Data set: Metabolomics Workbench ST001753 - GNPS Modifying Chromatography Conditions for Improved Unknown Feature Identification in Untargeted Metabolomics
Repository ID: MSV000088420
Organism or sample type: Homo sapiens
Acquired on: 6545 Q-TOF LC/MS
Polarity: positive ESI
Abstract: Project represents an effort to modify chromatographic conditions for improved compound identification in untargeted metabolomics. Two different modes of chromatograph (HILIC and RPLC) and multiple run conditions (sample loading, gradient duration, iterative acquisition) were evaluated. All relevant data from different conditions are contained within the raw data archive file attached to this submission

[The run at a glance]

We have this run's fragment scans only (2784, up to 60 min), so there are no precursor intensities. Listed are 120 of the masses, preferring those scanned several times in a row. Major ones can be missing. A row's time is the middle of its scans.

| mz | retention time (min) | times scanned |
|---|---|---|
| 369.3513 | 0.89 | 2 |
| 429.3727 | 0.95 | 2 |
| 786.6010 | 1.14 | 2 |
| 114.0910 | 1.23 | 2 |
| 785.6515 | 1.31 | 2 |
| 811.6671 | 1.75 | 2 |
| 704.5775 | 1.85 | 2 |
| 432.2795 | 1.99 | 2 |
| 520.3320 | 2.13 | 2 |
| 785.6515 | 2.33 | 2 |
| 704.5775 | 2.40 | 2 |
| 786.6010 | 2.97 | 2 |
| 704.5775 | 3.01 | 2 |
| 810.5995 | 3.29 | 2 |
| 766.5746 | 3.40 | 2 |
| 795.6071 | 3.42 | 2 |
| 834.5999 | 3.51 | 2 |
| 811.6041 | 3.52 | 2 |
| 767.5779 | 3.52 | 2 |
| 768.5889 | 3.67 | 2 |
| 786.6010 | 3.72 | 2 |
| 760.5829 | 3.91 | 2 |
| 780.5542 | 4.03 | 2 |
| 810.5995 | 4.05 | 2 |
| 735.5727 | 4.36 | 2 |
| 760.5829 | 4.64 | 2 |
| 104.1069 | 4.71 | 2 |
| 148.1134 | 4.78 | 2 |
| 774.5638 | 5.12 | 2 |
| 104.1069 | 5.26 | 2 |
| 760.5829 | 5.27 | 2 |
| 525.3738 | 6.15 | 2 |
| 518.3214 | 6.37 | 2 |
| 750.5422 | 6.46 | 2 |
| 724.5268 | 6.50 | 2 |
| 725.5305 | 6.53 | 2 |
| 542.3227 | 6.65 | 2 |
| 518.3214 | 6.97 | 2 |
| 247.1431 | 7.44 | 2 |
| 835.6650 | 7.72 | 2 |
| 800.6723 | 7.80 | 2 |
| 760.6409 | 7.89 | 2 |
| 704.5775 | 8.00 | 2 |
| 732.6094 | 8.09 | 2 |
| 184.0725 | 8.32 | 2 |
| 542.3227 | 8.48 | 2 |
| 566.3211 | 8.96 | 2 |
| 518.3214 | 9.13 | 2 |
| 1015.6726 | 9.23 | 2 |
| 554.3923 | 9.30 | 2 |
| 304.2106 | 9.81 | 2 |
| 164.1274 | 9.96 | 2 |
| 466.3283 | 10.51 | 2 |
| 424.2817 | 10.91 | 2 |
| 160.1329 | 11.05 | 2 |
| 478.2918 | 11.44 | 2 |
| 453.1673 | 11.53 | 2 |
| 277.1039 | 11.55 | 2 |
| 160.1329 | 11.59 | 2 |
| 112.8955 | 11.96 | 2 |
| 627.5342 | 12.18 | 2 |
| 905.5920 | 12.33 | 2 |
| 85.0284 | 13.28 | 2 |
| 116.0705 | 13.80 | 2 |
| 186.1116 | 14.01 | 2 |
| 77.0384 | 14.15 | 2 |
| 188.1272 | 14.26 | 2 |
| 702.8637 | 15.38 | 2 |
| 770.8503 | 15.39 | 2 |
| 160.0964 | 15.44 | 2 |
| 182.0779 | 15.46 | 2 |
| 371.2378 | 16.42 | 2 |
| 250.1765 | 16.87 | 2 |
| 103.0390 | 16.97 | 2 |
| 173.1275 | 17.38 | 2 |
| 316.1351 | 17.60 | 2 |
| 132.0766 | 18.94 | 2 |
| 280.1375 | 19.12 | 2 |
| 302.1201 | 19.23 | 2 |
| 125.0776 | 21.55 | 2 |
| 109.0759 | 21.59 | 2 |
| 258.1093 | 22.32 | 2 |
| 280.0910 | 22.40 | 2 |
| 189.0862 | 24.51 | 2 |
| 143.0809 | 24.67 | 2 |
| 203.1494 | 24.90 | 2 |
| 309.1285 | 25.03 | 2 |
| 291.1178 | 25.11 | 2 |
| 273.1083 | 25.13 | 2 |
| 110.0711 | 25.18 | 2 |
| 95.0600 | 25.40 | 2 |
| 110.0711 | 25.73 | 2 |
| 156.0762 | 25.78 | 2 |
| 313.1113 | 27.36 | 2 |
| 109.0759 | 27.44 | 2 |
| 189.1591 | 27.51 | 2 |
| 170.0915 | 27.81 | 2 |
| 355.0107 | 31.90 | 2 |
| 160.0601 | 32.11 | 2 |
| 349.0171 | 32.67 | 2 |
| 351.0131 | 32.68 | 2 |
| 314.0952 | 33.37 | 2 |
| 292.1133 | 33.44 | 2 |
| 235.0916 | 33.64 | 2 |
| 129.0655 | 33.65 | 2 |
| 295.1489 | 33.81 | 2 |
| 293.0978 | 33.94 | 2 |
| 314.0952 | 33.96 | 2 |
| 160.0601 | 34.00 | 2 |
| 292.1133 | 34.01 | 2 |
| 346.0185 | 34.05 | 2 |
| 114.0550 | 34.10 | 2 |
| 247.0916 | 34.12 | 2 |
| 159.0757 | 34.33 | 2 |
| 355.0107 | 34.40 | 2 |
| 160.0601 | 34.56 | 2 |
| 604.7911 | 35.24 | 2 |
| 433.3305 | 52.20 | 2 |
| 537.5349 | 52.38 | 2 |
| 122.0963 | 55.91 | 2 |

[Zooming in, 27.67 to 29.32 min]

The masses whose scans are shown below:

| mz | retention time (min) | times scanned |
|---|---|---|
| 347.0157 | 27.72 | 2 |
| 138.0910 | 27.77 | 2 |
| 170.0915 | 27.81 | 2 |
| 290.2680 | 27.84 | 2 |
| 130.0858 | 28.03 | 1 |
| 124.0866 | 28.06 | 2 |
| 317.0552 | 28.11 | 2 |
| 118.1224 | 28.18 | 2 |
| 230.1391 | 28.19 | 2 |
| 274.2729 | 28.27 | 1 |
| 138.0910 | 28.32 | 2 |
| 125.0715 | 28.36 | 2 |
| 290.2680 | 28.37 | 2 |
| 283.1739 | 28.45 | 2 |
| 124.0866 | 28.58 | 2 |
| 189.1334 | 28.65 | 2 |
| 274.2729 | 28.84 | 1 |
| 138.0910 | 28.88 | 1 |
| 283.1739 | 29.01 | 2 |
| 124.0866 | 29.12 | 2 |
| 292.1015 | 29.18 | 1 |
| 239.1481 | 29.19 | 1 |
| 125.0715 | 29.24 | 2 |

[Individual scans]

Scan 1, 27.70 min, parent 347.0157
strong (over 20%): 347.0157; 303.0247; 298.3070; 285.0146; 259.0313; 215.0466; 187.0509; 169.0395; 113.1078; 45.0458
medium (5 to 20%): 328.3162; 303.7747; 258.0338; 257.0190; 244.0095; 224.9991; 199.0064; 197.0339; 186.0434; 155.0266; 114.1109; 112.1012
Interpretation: Losses from the precursor: CO2 to 303.0247. Fragments with one fitting formula: 113.1078 C6H13N2+.

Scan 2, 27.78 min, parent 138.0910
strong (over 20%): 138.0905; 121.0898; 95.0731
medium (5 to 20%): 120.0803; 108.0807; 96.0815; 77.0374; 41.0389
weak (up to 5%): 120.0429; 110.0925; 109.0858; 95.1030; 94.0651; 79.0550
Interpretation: C8H12NO+; most likely C8H11NO as [M+H]+. No structure assigned.
Peaks: 138.0905: C8H12NO+ precursor | 120.0803: C8H10N+ loss of H2O | 108.0807: C7H10N+ loss of CH2O | 96.0815: C6H10N+ loss of C2H2O | 94.0651: C6H8N+ loss of C2H4O | 79.0550: C6H7+ loss of C2H5NO | 77.0374: C6H5+ loss of C2H7NO | 41.0389: C3H5+ loss of C5H7NO
Structure candidates, most likely first: 2,4,6-Trimethylpyridine 1-oxide, Cc1cc(C)[n+]([O-])c(C)c1 as [M+H]+, p=0.25 | 1-hydroxy-2,4,5-trimethylpyridin-1-ium, Cc1cc(C)[n+](O)cc1C as [M]+, p=0.13 | 1-hydroxy-2,3,6-trimethylpyridin-1-ium, Cc1ccc(C)[n+](O)c1C as [M]+, p=0.09 | 1-hydroxy-2,3,4-trimethylpyridin-1-ium, Cc1cc[n+](O)c(C)c1C as [M]+, p=0.07 | 2,3,5-trimethyl-1-oxidopyridin-1-ium, Cc1cc(C)c(C)[n+]([O-])c1 as [M+H]+, p=0.04 | none of these, p=0.42

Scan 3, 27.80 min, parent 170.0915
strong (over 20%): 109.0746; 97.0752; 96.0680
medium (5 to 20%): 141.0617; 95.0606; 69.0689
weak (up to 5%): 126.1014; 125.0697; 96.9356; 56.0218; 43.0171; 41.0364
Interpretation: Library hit: 3-methylhistidine; C7H11N3O2; [M+H]+; Cn1cncc1CC(N)C(=O)O. Could also be 1-Methyl-L-histidine (Cn1cnc(CC(N)C(=O)O)c1).
Peaks: 126.1014: C6H12N3+ loss of CO2 | 97.0752: C5H9N2+ loss of C2H3NO2 | 95.0606: C5H7N2+ loss of C2H5NO2

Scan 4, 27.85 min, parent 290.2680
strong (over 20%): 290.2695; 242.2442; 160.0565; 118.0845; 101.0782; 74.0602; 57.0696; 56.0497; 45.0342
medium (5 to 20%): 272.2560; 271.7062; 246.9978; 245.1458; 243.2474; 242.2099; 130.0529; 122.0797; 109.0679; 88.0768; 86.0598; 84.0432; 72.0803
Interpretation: Ion formula probably C16H36NO3+.
Peaks: 290.2695: C16H36NO3+ precursor | 272.2560: C16H34NO2+ loss of H2O | 242.2099: C14H28NO2+ | 86.0598: C4H8NO+ | 84.0432: C4H6NO+ | 74.0602: C3H8NO+ | 72.0803: C4H10N+ | 57.0696: C4H9+ | 56.0497: C3H6N+ | 45.0342: C2H5O+

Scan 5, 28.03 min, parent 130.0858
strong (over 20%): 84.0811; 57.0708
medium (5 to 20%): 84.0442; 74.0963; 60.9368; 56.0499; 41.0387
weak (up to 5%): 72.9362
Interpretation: C6H12NO2+; most likely C6H11NO2 as [M+H]+. No structure assigned. Likely class: Carboxylic acids and derivatives.
Peaks: 84.0811: C5H10N+ loss of CH2O2 | 84.0442: C4H6NO+ loss of C2H6O | 74.0963: C4H12N+ loss of C2O2 | 57.0708: C4H9+ loss of C2H3NO2 | 56.0499: C3H6N+ loss of C3H6O2 | 41.0387: C3H5+ loss of C3H7NO2
Structure candidates for C6H11NO2 [M+H]+, most likely first: Pipecolic acid, O=C(O)C1CCCCN1, p=0.10 | none of these, p=0.90

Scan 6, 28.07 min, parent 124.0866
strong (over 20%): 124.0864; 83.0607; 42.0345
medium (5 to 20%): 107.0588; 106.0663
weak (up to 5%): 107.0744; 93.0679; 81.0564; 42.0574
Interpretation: The ion is C6H10N3+.
Peaks: 124.0864: C6H10N3+ precursor | 83.0607: C4H7N2+ loss of C2H3N | 42.0345: C2H4N+ loss of C4H6N2

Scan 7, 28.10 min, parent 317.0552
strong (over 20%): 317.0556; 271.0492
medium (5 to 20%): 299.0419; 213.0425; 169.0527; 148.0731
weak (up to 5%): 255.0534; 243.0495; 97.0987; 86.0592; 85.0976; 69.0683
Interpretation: Tentative formulas, best first: C10H13N4O6S+, score 0.16. Losses from the precursor: CH2O2 to 271.0492. Fragments with one fitting formula: 86.0592 C4H8NO+.

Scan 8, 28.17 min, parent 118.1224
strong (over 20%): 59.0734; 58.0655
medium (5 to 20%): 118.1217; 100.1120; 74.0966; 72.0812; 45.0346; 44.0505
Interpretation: Likely N,N-Diethylethanolamine, CCN(CC)CCO (C6H15NO, [M+H]+). Likely class: Organonitrogen compounds.
Peaks: 118.1217: C6H16NO+ precursor | 100.1120: C6H14N+ loss of H2O | 74.0966: C4H12N+ loss of C2H4O | 72.0812: C4H10N+ loss of C2H6O | 58.0655: C3H8N+ loss of C3H8O
Structure candidates for C6H15NO [M+H]+, most likely first: N,N-Diethylethanolamine, CCN(CC)CCO, p=0.80 | none of these, p=0.20

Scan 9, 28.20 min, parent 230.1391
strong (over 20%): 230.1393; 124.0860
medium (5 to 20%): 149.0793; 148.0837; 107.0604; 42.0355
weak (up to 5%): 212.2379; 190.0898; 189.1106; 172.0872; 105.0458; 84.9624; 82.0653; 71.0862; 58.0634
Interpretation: Ion formula probably C12H16N5+. The call may need more than this one scan.
Peaks: 230.1393: C12H16N5+ precursor | 124.0860: C6H10N3+ | 107.0604: C6H7N2+ | 82.0653: C5H8N+ | 71.0862: C5H11+

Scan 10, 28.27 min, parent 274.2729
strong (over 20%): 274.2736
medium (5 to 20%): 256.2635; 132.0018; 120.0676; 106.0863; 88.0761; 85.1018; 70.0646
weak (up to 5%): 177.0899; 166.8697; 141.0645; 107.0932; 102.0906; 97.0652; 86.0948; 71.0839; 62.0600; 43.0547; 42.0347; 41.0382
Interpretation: The ion is C16H36NO2+. Likely class: Organonitrogen compounds.
Peaks: 274.2736: C16H36NO2+ precursor | 256.2635: C16H34NO+ loss of H2O | 97.0652: C6H9O+ | 85.1018: C6H13+ | 43.0547: C3H7+ | 41.0382: C3H5+

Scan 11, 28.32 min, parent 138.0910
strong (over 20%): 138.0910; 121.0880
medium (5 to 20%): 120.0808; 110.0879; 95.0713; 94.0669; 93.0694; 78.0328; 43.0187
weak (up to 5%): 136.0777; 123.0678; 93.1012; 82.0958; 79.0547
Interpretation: The ion is C8H12NO+.
Peaks: 138.0910: C8H12NO+ precursor | 121.0880: C8H11N+• | 120.0808: C8H10N+ loss of H2O | 93.0694: C7H9+ loss of CH3NO | 79.0547: C6H7+ loss of C2H5NO | 78.0328: C5H4N+ loss of C3H8O | 43.0187: C2H3O+ loss of C6H9N
Structure candidates for C8H12NO [M]+, most likely first: 1-hydroxy-2,3,6-trimethylpyridin-1-ium, Cc1ccc(C)[n+](O)c1C, p=0.08 | 1-hydroxy-3,4,5-trimethylpyridin-1-ium, Cc1c[n+](O)cc(C)c1C, p=0.07 | 1-hydroxy-2,4,5-trimethylpyridin-1-ium, Cc1cc(C)[n+](O)cc1C, p=0.06 | 1-hydroxy-2,4,6-trimethylpyridin-1-ium, Cc1cc(C)[n+](O)c(C)c1, p=0.06 | 1-hydroxy-2,3,4-trimethylpyridin-1-ium, Cc1cc[n+](O)c(C)c1C, p=0.05 | none of these, p=0.68

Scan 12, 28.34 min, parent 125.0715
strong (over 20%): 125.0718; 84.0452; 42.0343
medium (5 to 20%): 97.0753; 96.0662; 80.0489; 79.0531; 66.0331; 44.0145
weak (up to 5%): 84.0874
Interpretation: The ion is C6H9N2O+.
Peaks: 125.0718: C6H9N2O+ precursor | 97.0753: C5H9N2+ loss of CO | 84.0452: C4H6NO+ loss of C2H3N | 80.0489: C5H6N+ loss of CH3NO | 66.0331: C4H4N+ loss of C2H5NO | 42.0343: C2H4N+ loss of C4H5NO

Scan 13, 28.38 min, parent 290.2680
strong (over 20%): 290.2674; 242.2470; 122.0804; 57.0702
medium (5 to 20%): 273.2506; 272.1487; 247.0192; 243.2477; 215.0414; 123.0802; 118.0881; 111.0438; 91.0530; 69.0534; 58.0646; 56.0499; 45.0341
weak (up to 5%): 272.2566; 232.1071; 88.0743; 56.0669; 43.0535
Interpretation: The ion is C16H36NO3+.
Peaks: 290.2674: C16H36NO3+ precursor | 272.2566: C16H34NO2+ loss of H2O | 242.2470: C15H32NO+ loss of CH4O2 | 123.0802: C8H11O+ | 122.0804: C4H12NO3+ | 91.0530: C7H7+ | 58.0646: C3H8N+ | 57.0702: C4H9+ | 56.0499: C3H6N+ | 45.0341: C2H5O+ | 43.0535: C3H7+
Structure candidates, most likely first: hydroxyhexadecanoate, CCCCCCCCCCCCCCC(O)C(=O)O as [M+NH4]+, p=0.10 | N,N-bis(2-hydroxyethyl)dodecan-1-amine oxide, CCCCCCCCCCCC[N+]([O-])(CCO)CCO as [M+H]+, p=0.05 | none of these, p=0.85

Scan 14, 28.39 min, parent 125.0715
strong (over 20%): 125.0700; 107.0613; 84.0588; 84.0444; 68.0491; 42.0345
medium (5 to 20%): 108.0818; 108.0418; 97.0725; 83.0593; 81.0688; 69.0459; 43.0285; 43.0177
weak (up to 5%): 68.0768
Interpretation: The ion is C6H9N2O+.
Peaks: 125.0700: C6H9N2O+ precursor | 84.0444: C4H6NO+ loss of C2H3N | 83.0593: C4H7N2+ loss of C2H2O | 68.0491: C4H6N+ loss of C2H3NO | 43.0177: C2H3O+ loss of C4H6N2 | 42.0345: C2H4N+ loss of C4H5NO

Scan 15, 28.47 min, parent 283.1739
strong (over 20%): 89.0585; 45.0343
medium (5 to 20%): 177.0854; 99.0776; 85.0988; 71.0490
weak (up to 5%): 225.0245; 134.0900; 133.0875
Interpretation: Hexaethylene glycol, OCCOCCOCCOCCOCCOCCO; C12H26O7, [M+H]+. No standard was run. Likely class: Organooxygen compounds.
Peaks: 89.0585: C4H9O2+ from *CCOCCO | 71.0490: C4H7O+ | 45.0343: C2H5O+
Structure candidates for C12H26O7 [M+H]+, most likely first: Hexaethylene glycol, OCCOCCOCCOCCOCCOCCO, p=0.95 | none of these, p=0.05

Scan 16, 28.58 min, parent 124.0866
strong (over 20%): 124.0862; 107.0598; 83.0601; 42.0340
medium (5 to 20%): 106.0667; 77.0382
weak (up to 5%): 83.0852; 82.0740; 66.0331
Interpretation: The ion is C6H10N3+.
Peaks: 124.0862: C6H10N3+ precursor | 107.0598: C6H7N2+ loss of NH3 | 83.0601: C4H7N2+ loss of C2H3N | 42.0340: C2H4N+ loss of C4H6N2

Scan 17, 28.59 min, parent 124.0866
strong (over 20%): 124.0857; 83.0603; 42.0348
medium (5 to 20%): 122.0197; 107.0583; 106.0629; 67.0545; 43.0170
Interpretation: The ion is C6H10N3+.
Peaks: 124.0857: C6H10N3+ precursor | 83.0603: C4H7N2+ loss of C2H3N | 67.0545: C5H7+ loss of CH3N3 | 42.0348: C2H4N+ loss of C4H6N2

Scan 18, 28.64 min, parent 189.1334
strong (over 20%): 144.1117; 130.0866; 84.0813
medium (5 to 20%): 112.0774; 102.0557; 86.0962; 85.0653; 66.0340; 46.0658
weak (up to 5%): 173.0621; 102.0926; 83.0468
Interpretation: The ion is C7H17N4O2+.
Peaks: 130.0866: C6H12NO2+ loss of CH5N3 | 102.0557: C4H8NO2+ loss of C3H9N3 | 86.0962: C5H12N+ | 85.0653: C5H9O+ | 84.0813: C5H10N+ | 66.0340: C4H4N+ | 46.0658: C2H8N+

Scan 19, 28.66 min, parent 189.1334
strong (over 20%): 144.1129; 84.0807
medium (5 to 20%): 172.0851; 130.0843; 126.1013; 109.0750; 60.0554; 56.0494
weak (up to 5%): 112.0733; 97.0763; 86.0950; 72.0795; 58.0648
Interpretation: Level 2: Homoarginine | C7H16N4O2 | [M+H]+ | N=C(N)NCCCCC(N)C(=O)O. Compound class: Organic acids and derivatives / Carboxylic acids and derivatives.
Peaks: 144.1129: C6H14N3O+ loss of CH3NO | 126.1013: C6H12N3+ loss of CH5NO2 | 109.0750: C6H9N2+ | 97.0763: C5H9N2+ loss of C2H8N2O2 | 84.0807: C5H10N+ | 56.0494: C3H6N+

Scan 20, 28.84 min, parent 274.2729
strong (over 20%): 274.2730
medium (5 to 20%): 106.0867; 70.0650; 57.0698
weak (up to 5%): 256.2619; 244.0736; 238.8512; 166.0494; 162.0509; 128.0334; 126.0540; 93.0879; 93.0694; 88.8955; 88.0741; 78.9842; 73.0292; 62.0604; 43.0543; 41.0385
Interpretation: The ion is C16H36NO2+.
Peaks: 274.2730: C16H36NO2+ precursor | 256.2619: C16H34NO+ loss of H2O | 93.0694: C7H9+ | 73.0292: C3H5O2+ | 57.0698: C4H9+ | 43.0543: C3H7+ | 41.0385: C3H5+

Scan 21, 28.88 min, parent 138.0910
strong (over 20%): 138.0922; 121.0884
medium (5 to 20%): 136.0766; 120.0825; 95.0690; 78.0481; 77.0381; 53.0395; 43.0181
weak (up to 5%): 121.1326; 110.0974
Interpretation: The ion is C8H12NO+.
Peaks: 138.0922: C8H12NO+ precursor | 121.0884: C8H11N+• | 77.0381: C6H5+ loss of C2H7NO | 53.0395: C4H5+ loss of C4H7NO | 43.0181: C2H3O+ loss of C6H9N
Structure candidates, most likely first: 2,4,6-Trimethylpyridine 1-oxide, Cc1cc(C)[n+]([O-])c(C)c1 as [M+H]+, p=0.11 | 1-hydroxy-3,4,5-trimethylpyridin-1-ium, Cc1c[n+](O)cc(C)c1C as [M]+, p=0.10 | 1-hydroxy-2,3,6-trimethylpyridin-1-ium, Cc1ccc(C)[n+](O)c1C as [M]+, p=0.09 | 1-hydroxy-2,3,4-trimethylpyridin-1-ium, Cc1cc[n+](O)c(C)c1C as [M]+, p=0.05 | none of these, p=0.65

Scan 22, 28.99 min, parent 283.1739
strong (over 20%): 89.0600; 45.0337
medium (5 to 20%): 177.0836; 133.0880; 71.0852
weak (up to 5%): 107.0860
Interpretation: Hexaethylene glycol, OCCOCCOCCOCCOCCOCCO; C12H26O7, [M+H]+. No standard was run.
Peaks: 89.0600: C4H9O2+ from *CCOCCO | 71.0852: C5H11+ | 45.0337: C2H5O+
Structure candidates for C12H26O7 [M+H]+, most likely first: Hexaethylene glycol, OCCOCCOCCOCCOCCOCCO, p=0.96 | none of these, p=0.04

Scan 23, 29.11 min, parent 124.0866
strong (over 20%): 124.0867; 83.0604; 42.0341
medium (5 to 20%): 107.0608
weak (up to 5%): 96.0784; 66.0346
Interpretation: The ion is C6H10N3+.
Peaks: 124.0867: C6H10N3+ precursor | 107.0608: C6H7N2+ loss of NH3 | 83.0604: C4H7N2+ loss of C2H3N | 66.0346: C4H4N+ loss of C2H6N2 | 42.0341: C2H4N+ loss of C4H6N2

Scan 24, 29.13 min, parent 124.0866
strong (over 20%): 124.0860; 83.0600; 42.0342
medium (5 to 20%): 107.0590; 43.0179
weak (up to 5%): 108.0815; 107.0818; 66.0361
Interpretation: The ion is C6H10N3+.
Peaks: 124.0860: C6H10N3+ precursor | 83.0600: C4H7N2+ loss of C2H3N | 42.0342: C2H4N+ loss of C4H6N2

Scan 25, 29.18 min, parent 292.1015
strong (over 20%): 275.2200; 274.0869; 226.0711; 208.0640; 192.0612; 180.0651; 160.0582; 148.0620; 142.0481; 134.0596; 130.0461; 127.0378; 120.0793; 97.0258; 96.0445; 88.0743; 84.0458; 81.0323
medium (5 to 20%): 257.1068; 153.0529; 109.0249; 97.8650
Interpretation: Fragments with one fitting formula: 96.0445 C5H6NO+.

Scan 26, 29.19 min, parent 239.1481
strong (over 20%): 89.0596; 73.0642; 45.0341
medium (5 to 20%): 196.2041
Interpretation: C10H23O6+; most likely C10H22O6 as [M+H]+. No structure assigned. Likely class: Organooxygen compounds.
Peaks: 89.0596: C4H9O2+ | 73.0642: C4H9O+ | 45.0341: C2H5O+

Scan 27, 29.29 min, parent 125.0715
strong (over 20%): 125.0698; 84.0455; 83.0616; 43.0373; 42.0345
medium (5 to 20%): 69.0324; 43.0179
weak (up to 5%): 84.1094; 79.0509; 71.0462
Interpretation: Ion formula probably C6H9N2O+. The call may need more than this one scan.
Peaks: 125.0698: C6H9N2O+ precursor | 69.0324: C4H5O+ loss of C2H4N2 | 43.0179: C2H3O+ loss of C4H6N2 | 42.0345: C2H4N+ loss of C4H5NO

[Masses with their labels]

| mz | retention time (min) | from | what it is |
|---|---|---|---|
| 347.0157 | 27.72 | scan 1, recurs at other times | unknown (perhaps background, or a peak's tail) |
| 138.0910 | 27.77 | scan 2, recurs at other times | probably C8H11NO [M+H]+ (perhaps background, or a peak's tail) |
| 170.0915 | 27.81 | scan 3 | putatively 3-methylhistidine or an isomer, C7H11N3O2 [M+H]+ |
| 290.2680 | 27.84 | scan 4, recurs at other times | tentatively C16H36NO3+ (perhaps background, or a peak's tail) |
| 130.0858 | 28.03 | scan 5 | probably C6H11NO2 [M+H]+ |
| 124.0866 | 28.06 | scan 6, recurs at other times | C6H10N3+ (perhaps background, or a peak's tail) |
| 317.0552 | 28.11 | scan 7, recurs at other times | unknown (perhaps background, or a peak's tail) |
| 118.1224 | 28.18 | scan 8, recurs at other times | likely N,N-Diethylethanolamine, C6H15NO [M+H]+, usually a lab contaminant (perhaps background, or a peak's tail) |
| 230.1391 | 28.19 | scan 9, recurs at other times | tentatively C12H16N5+ (perhaps background, or a peak's tail) |
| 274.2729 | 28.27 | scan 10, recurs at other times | C16H36NO2+ (perhaps background, or a peak's tail) |
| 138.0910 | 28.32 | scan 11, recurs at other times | C8H12NO+ (perhaps background, or a peak's tail) |
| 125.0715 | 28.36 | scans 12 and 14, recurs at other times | C6H9N2O+ (perhaps background, or a peak's tail) |
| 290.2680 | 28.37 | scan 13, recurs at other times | C16H36NO3+ (perhaps background, or a peak's tail) |
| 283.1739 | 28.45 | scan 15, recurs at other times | Hexaethylene glycol, C12H26O7 [M+H]+, usually a lab contaminant (perhaps background, or a peak's tail) |
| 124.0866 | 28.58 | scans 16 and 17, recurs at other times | C6H10N3+ (perhaps background, or a peak's tail) |
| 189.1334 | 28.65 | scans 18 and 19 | putatively Homoarginine, C7H16N4O2 [M+H]+ |
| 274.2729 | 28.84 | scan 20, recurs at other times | C16H36NO2+ (perhaps background, or a peak's tail) |
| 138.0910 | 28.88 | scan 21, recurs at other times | C8H12NO+ (perhaps background, or a peak's tail) |
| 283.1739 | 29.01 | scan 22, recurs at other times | Hexaethylene glycol, C12H26O7 [M+H]+, usually a lab contaminant (perhaps background, or a peak's tail) |
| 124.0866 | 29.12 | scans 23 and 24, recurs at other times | C6H10N3+ (perhaps background, or a peak's tail) |
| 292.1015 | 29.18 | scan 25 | unknown |
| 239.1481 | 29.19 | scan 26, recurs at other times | probably C10H22O6 [M+H]+ (perhaps background, or a peak's tail) |
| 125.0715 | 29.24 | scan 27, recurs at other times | tentatively C6H9N2O+ (perhaps background, or a peak's tail) |